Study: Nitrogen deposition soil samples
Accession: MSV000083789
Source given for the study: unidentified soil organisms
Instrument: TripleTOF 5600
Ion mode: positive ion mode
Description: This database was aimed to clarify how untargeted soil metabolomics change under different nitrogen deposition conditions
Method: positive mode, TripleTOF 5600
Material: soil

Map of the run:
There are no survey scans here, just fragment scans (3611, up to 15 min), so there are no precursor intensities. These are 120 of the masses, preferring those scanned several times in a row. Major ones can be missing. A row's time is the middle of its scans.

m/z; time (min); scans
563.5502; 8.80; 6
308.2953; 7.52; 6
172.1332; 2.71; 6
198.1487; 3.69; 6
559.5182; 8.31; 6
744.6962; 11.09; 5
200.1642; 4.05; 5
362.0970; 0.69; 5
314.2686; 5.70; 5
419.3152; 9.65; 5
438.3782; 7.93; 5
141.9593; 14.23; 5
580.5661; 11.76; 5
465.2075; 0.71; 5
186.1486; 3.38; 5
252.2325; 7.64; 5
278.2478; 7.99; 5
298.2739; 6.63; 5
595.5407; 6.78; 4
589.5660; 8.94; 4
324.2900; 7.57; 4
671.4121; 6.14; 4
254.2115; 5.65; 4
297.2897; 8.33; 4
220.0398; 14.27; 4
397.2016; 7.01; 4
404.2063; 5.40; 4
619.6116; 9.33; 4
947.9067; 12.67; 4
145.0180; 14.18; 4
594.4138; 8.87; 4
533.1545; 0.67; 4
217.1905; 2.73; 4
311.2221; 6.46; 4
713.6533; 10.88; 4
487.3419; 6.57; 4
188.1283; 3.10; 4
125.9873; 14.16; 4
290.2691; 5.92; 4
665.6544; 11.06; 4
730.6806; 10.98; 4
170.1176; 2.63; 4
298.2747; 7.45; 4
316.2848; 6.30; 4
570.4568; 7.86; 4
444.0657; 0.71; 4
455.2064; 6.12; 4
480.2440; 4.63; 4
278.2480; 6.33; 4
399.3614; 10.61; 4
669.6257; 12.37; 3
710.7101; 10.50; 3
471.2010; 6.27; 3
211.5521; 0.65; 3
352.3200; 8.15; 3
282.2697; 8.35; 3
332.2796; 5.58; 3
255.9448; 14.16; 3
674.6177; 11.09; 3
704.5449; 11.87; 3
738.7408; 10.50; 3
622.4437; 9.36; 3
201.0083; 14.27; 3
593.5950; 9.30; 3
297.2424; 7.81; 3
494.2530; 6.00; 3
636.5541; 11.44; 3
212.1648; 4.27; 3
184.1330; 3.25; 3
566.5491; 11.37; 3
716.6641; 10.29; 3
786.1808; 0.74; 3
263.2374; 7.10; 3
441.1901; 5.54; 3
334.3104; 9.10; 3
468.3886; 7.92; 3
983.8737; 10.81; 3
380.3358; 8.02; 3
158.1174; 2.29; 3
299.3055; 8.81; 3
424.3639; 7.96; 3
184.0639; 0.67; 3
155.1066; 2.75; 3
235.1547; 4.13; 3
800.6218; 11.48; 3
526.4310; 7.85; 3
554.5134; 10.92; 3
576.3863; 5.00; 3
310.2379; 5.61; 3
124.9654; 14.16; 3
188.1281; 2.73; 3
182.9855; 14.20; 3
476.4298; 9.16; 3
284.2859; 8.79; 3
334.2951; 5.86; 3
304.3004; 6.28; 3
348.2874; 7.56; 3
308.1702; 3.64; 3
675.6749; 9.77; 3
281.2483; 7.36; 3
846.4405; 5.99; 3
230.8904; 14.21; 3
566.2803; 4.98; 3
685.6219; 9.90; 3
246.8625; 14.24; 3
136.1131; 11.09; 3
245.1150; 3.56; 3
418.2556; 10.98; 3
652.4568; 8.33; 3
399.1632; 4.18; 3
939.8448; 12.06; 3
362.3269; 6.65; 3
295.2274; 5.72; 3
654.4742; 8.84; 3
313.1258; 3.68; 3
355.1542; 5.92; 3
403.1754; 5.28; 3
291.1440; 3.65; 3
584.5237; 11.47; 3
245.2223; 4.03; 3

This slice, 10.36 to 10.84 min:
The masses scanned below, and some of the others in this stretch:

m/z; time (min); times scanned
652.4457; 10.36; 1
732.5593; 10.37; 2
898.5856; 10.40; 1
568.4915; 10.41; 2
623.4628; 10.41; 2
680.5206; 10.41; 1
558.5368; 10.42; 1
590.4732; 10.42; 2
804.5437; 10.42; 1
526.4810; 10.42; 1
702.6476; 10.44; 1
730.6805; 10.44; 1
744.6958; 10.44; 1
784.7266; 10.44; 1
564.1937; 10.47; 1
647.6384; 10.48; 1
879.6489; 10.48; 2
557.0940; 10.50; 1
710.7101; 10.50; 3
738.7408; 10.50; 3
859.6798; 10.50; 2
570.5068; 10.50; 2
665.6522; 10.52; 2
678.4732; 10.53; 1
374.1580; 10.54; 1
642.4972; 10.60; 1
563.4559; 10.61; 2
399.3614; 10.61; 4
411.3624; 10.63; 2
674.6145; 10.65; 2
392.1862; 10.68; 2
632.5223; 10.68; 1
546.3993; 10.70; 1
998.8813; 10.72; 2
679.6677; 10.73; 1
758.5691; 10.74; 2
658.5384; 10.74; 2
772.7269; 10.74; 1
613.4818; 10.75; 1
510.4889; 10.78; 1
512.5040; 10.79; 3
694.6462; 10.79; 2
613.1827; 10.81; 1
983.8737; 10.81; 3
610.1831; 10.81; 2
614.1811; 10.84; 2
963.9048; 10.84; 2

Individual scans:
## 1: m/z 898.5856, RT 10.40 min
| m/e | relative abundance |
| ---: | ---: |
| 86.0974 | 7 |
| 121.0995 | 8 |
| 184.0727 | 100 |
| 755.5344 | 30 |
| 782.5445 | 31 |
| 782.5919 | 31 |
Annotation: Best ion formula, uncertain: C48H85NO12P+.
Assigned peaks: 86.0974: C5H12N+; 184.0727: C5H15NO4P+

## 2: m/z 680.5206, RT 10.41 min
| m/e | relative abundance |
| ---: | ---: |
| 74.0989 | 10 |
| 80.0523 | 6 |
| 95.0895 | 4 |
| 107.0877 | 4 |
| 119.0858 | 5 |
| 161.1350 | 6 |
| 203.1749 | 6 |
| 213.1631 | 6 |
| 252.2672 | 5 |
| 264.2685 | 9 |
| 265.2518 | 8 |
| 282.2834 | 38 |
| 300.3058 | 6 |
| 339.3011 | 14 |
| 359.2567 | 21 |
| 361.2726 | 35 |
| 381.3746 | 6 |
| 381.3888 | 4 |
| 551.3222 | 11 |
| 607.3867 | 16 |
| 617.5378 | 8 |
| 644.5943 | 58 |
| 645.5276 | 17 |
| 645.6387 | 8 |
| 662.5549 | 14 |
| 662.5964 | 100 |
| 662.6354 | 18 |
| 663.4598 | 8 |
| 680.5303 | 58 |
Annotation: Best ion formula, uncertain: C43H70NO5+. A better scan would help confirm this.

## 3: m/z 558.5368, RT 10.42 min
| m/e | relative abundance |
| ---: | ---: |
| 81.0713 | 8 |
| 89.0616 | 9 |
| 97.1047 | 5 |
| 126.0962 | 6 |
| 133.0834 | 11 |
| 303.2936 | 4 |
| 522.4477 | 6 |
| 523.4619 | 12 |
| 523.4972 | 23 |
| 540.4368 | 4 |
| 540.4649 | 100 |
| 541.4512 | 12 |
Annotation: Losses from the precursor: H2O + NH3 to 523.4972. Low-mass fragments fit 81.0713 C6H9+.

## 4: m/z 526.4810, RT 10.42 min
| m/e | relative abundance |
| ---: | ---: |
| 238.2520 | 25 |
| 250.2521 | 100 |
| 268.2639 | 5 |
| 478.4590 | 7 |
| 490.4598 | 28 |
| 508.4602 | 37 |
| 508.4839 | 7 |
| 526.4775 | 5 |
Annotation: The ion is C32H64NO4+.
Assigned peaks: 238.2520: C16H32N+; 250.2521: C17H32N+; 268.2639: C17H34NO+; 478.4590: C31H60NO2+; 490.4598: C32H60NO2+

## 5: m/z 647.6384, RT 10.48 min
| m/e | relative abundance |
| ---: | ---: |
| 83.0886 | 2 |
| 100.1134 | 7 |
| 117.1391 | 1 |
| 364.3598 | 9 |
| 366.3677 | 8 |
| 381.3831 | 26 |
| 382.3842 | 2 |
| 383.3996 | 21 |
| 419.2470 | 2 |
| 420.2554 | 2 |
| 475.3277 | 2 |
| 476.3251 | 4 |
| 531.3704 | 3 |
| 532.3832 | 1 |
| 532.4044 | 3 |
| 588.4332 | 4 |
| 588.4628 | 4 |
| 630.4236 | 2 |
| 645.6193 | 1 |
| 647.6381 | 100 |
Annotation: Low-mass fragments fit 117.1391 C6H17N2+, 100.1134 C6H14N+. Formula candidates: C42H83N2O2+ 0.08.

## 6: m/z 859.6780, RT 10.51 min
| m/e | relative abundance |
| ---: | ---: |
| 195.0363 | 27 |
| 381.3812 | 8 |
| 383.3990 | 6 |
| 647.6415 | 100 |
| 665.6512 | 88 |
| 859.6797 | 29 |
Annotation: Best ion formula, uncertain: C58H92KO2+. This ion alone may not settle the call.

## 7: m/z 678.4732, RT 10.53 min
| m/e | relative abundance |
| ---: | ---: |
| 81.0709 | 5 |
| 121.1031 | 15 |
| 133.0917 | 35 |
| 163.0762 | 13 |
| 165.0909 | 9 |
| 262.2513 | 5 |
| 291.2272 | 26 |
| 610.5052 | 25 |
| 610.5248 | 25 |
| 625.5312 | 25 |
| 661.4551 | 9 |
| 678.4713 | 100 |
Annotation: Low-mass fragments fit 121.1031 C9H13+, 81.0709 C6H9+.

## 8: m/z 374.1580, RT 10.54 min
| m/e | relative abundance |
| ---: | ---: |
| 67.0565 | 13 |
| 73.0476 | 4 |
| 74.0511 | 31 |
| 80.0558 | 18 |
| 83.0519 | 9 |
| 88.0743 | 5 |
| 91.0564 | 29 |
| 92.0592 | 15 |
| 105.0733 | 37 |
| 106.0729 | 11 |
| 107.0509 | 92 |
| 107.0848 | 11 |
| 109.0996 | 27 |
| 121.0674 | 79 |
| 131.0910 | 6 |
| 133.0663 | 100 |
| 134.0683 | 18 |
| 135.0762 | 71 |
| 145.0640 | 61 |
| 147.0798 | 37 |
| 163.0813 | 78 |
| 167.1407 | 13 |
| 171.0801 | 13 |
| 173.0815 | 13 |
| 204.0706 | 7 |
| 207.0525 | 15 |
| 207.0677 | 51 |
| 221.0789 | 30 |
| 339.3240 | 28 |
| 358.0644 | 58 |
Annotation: Best ion formula, uncertain: C20H24NO6+.

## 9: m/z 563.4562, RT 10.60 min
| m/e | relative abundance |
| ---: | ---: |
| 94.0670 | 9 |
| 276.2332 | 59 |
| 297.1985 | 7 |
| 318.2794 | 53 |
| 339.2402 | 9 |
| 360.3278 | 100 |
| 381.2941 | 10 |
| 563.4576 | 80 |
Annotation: C37H59N2O2+; most likely C37H58N2O2 as [M+H]+. No structure assigned. Likely class: Benzene and substituted derivatives.
Candidates for C37H58N2O2 [M+H]+, with the chance of each: 15% CCCCCCCCCCCC(=O)N(C(=O)Nc1c(C(C)C)cccc1C(C)C)c1c(C(C)C)cccc1C(C)C (in silico); 85% other
Assigned peaks: 94.0670: C6H8N+; 276.2332: C18H30NO+; 297.1985: C19H25N2O+; 318.2794: C21H36NO+; 360.3278: C24H42NO+; 381.2941: C25H37N2O+; 563.4576: C37H59N2O2+ (precursor)

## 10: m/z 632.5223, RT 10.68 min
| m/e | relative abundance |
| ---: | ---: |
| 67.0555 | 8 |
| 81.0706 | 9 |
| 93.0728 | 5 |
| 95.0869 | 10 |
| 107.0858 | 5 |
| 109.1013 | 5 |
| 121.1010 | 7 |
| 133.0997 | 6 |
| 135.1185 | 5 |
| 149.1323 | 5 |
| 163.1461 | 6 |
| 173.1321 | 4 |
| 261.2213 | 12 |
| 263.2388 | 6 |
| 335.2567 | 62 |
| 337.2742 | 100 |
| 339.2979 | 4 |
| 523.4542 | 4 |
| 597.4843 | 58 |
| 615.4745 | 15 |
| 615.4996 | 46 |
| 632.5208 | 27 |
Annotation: C39H70NO5+; most likely C39H66O5 as [M+NH4]+. No structure assigned. Likely class: Glycerolipids.
Assigned peaks: 67.0555: C5H7+; 81.0706: C6H9+; 95.0869: C7H11+; 107.0858: C8H11+; 109.1013: C8H13+; 121.1010: C9H13+; 135.1185: C10H15+; 149.1323: C11H17+; 173.1321: C13H17+; 261.2213: C18H29O+; 263.2388: C18H31O+; 335.2567: C21H35O3+; 337.2742: C21H37O3+; 523.4542: C36H59O2+; 597.4843: C39H65O4+; 615.4996: C39H67O5+; 632.5208: C39H70NO5+ (precursor)

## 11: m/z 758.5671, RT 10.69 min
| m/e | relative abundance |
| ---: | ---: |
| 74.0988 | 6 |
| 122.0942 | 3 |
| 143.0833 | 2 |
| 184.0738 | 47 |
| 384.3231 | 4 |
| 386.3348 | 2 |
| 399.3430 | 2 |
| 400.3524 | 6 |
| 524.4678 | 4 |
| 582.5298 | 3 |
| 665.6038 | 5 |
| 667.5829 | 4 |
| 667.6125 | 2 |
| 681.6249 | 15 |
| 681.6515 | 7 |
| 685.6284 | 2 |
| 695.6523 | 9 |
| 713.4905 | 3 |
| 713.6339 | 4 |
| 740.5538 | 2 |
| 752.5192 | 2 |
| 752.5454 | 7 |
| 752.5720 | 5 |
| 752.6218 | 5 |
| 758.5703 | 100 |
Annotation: PC 34:2, C42H80NO8P, [M+H]+; phosphatidylcholine by its class-specific fragments.
Assigned peaks: 184.0738: C5H15NO4P+; 524.4678: C32H62NO4+; 665.6038: C42H81O5+; 740.5538: C42H79NO7P+; 758.5703: C42H81NO8P+ (precursor)

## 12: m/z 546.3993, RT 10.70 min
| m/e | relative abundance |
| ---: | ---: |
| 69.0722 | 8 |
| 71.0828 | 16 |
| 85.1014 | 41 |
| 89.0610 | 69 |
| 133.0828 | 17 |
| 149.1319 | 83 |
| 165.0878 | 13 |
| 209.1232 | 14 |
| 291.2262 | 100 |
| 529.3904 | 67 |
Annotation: Low-mass fragments fit 89.0610 C4H9O2+, 85.1014 C6H13+.

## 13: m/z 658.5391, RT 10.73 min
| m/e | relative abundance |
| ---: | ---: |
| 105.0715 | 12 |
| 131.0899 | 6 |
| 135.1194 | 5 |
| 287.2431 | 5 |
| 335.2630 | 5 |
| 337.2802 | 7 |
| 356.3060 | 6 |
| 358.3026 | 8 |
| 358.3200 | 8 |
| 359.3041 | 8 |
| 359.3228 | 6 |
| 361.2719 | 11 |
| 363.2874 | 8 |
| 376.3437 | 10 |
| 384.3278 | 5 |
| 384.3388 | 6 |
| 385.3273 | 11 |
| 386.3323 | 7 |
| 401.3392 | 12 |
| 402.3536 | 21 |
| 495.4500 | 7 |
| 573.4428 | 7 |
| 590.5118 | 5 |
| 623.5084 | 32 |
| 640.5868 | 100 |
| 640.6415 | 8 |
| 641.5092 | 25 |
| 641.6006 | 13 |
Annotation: Best ion formula, uncertain: C41H72NO5+. A better scan would help confirm this.

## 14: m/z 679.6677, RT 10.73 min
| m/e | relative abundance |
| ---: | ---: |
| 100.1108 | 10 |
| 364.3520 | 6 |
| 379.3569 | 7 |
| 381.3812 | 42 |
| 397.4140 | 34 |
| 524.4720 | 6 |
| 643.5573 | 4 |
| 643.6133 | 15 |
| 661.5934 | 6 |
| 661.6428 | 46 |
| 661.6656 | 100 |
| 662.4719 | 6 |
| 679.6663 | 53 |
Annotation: C43H87N2O3+; most likely C43H86N2O3 as [M+H]+. No structure assigned. A better scan would help confirm this.
Assigned peaks: 100.1108: C6H14N+; 379.3569: C25H47O2+; 381.3812: C24H49N2O+; 397.4140: C25H53N2O+; 661.6656: C43H85N2O2+; 679.6663: C43H87N2O3+ (precursor)

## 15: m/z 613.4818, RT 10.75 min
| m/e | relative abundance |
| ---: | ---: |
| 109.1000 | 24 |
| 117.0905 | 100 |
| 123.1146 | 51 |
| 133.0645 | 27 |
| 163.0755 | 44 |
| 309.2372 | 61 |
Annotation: Best ion formula, uncertain: C39H65O5+.
Assigned peaks: 109.1000: C8H13+; 117.0905: C6H13O2+; 133.0645: C9H9O+; 163.0755: C10H11O2+

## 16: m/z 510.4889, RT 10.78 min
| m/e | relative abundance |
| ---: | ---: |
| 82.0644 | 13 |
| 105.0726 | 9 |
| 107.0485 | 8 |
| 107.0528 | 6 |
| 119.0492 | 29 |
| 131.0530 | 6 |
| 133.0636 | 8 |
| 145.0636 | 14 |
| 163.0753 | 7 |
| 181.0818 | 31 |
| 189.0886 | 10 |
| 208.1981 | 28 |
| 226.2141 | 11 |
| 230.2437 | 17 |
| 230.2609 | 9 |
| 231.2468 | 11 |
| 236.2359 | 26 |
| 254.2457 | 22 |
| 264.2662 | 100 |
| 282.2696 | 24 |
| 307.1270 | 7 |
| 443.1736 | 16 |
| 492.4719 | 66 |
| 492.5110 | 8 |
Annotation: Best ion formula, uncertain: C32H64NO3+.

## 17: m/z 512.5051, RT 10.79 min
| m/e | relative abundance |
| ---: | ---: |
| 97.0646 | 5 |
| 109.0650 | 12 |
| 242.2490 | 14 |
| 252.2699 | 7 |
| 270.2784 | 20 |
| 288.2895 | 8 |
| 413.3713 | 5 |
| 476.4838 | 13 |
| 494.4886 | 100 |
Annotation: The ion is C32H66NO3+.

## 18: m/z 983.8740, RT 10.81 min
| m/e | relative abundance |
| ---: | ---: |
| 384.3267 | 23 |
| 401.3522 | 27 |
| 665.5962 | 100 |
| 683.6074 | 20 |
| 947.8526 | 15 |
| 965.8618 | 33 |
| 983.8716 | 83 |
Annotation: Losses from the precursor: H2O to 965.8618, 2 H2O to 947.8526.

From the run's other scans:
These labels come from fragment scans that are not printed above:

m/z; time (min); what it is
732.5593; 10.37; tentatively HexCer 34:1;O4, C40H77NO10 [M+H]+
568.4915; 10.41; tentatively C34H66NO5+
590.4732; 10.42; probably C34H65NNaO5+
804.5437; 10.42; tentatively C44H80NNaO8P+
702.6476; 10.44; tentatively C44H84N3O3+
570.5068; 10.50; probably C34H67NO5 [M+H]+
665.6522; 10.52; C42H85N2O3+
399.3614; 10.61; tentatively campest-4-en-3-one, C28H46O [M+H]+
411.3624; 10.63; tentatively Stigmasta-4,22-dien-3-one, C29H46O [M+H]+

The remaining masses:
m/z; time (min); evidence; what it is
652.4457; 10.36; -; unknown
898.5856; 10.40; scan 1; tentatively C48H85NO12P+
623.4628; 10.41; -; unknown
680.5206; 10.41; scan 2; tentatively C43H70NO5+
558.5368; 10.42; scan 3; unknown
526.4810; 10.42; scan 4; C32H64NO4+
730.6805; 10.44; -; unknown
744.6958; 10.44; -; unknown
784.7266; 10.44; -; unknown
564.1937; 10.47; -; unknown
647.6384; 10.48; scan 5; unknown
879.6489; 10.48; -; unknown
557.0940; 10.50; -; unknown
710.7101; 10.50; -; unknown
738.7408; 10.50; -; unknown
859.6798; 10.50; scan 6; tentatively C58H92KO2+
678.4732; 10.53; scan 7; unknown
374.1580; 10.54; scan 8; tentatively C20H24NO6+
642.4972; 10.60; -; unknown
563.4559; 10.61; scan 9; probably C37H58N2O2 [M+H]+
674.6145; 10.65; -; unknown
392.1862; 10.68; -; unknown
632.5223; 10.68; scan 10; probably C39H66O5 [M+NH4]+
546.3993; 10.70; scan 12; unknown
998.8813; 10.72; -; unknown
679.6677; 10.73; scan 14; probably C43H86N2O3 [M+H]+
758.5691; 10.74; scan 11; PC 34:2, C42H80NO8P [M+H]+
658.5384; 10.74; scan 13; tentatively C41H72NO5+
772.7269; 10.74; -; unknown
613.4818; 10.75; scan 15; tentatively C39H65O5+
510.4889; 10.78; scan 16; tentatively C32H64NO3+
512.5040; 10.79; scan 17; probably C32H66NO3+
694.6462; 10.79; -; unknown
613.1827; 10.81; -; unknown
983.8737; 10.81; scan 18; unknown
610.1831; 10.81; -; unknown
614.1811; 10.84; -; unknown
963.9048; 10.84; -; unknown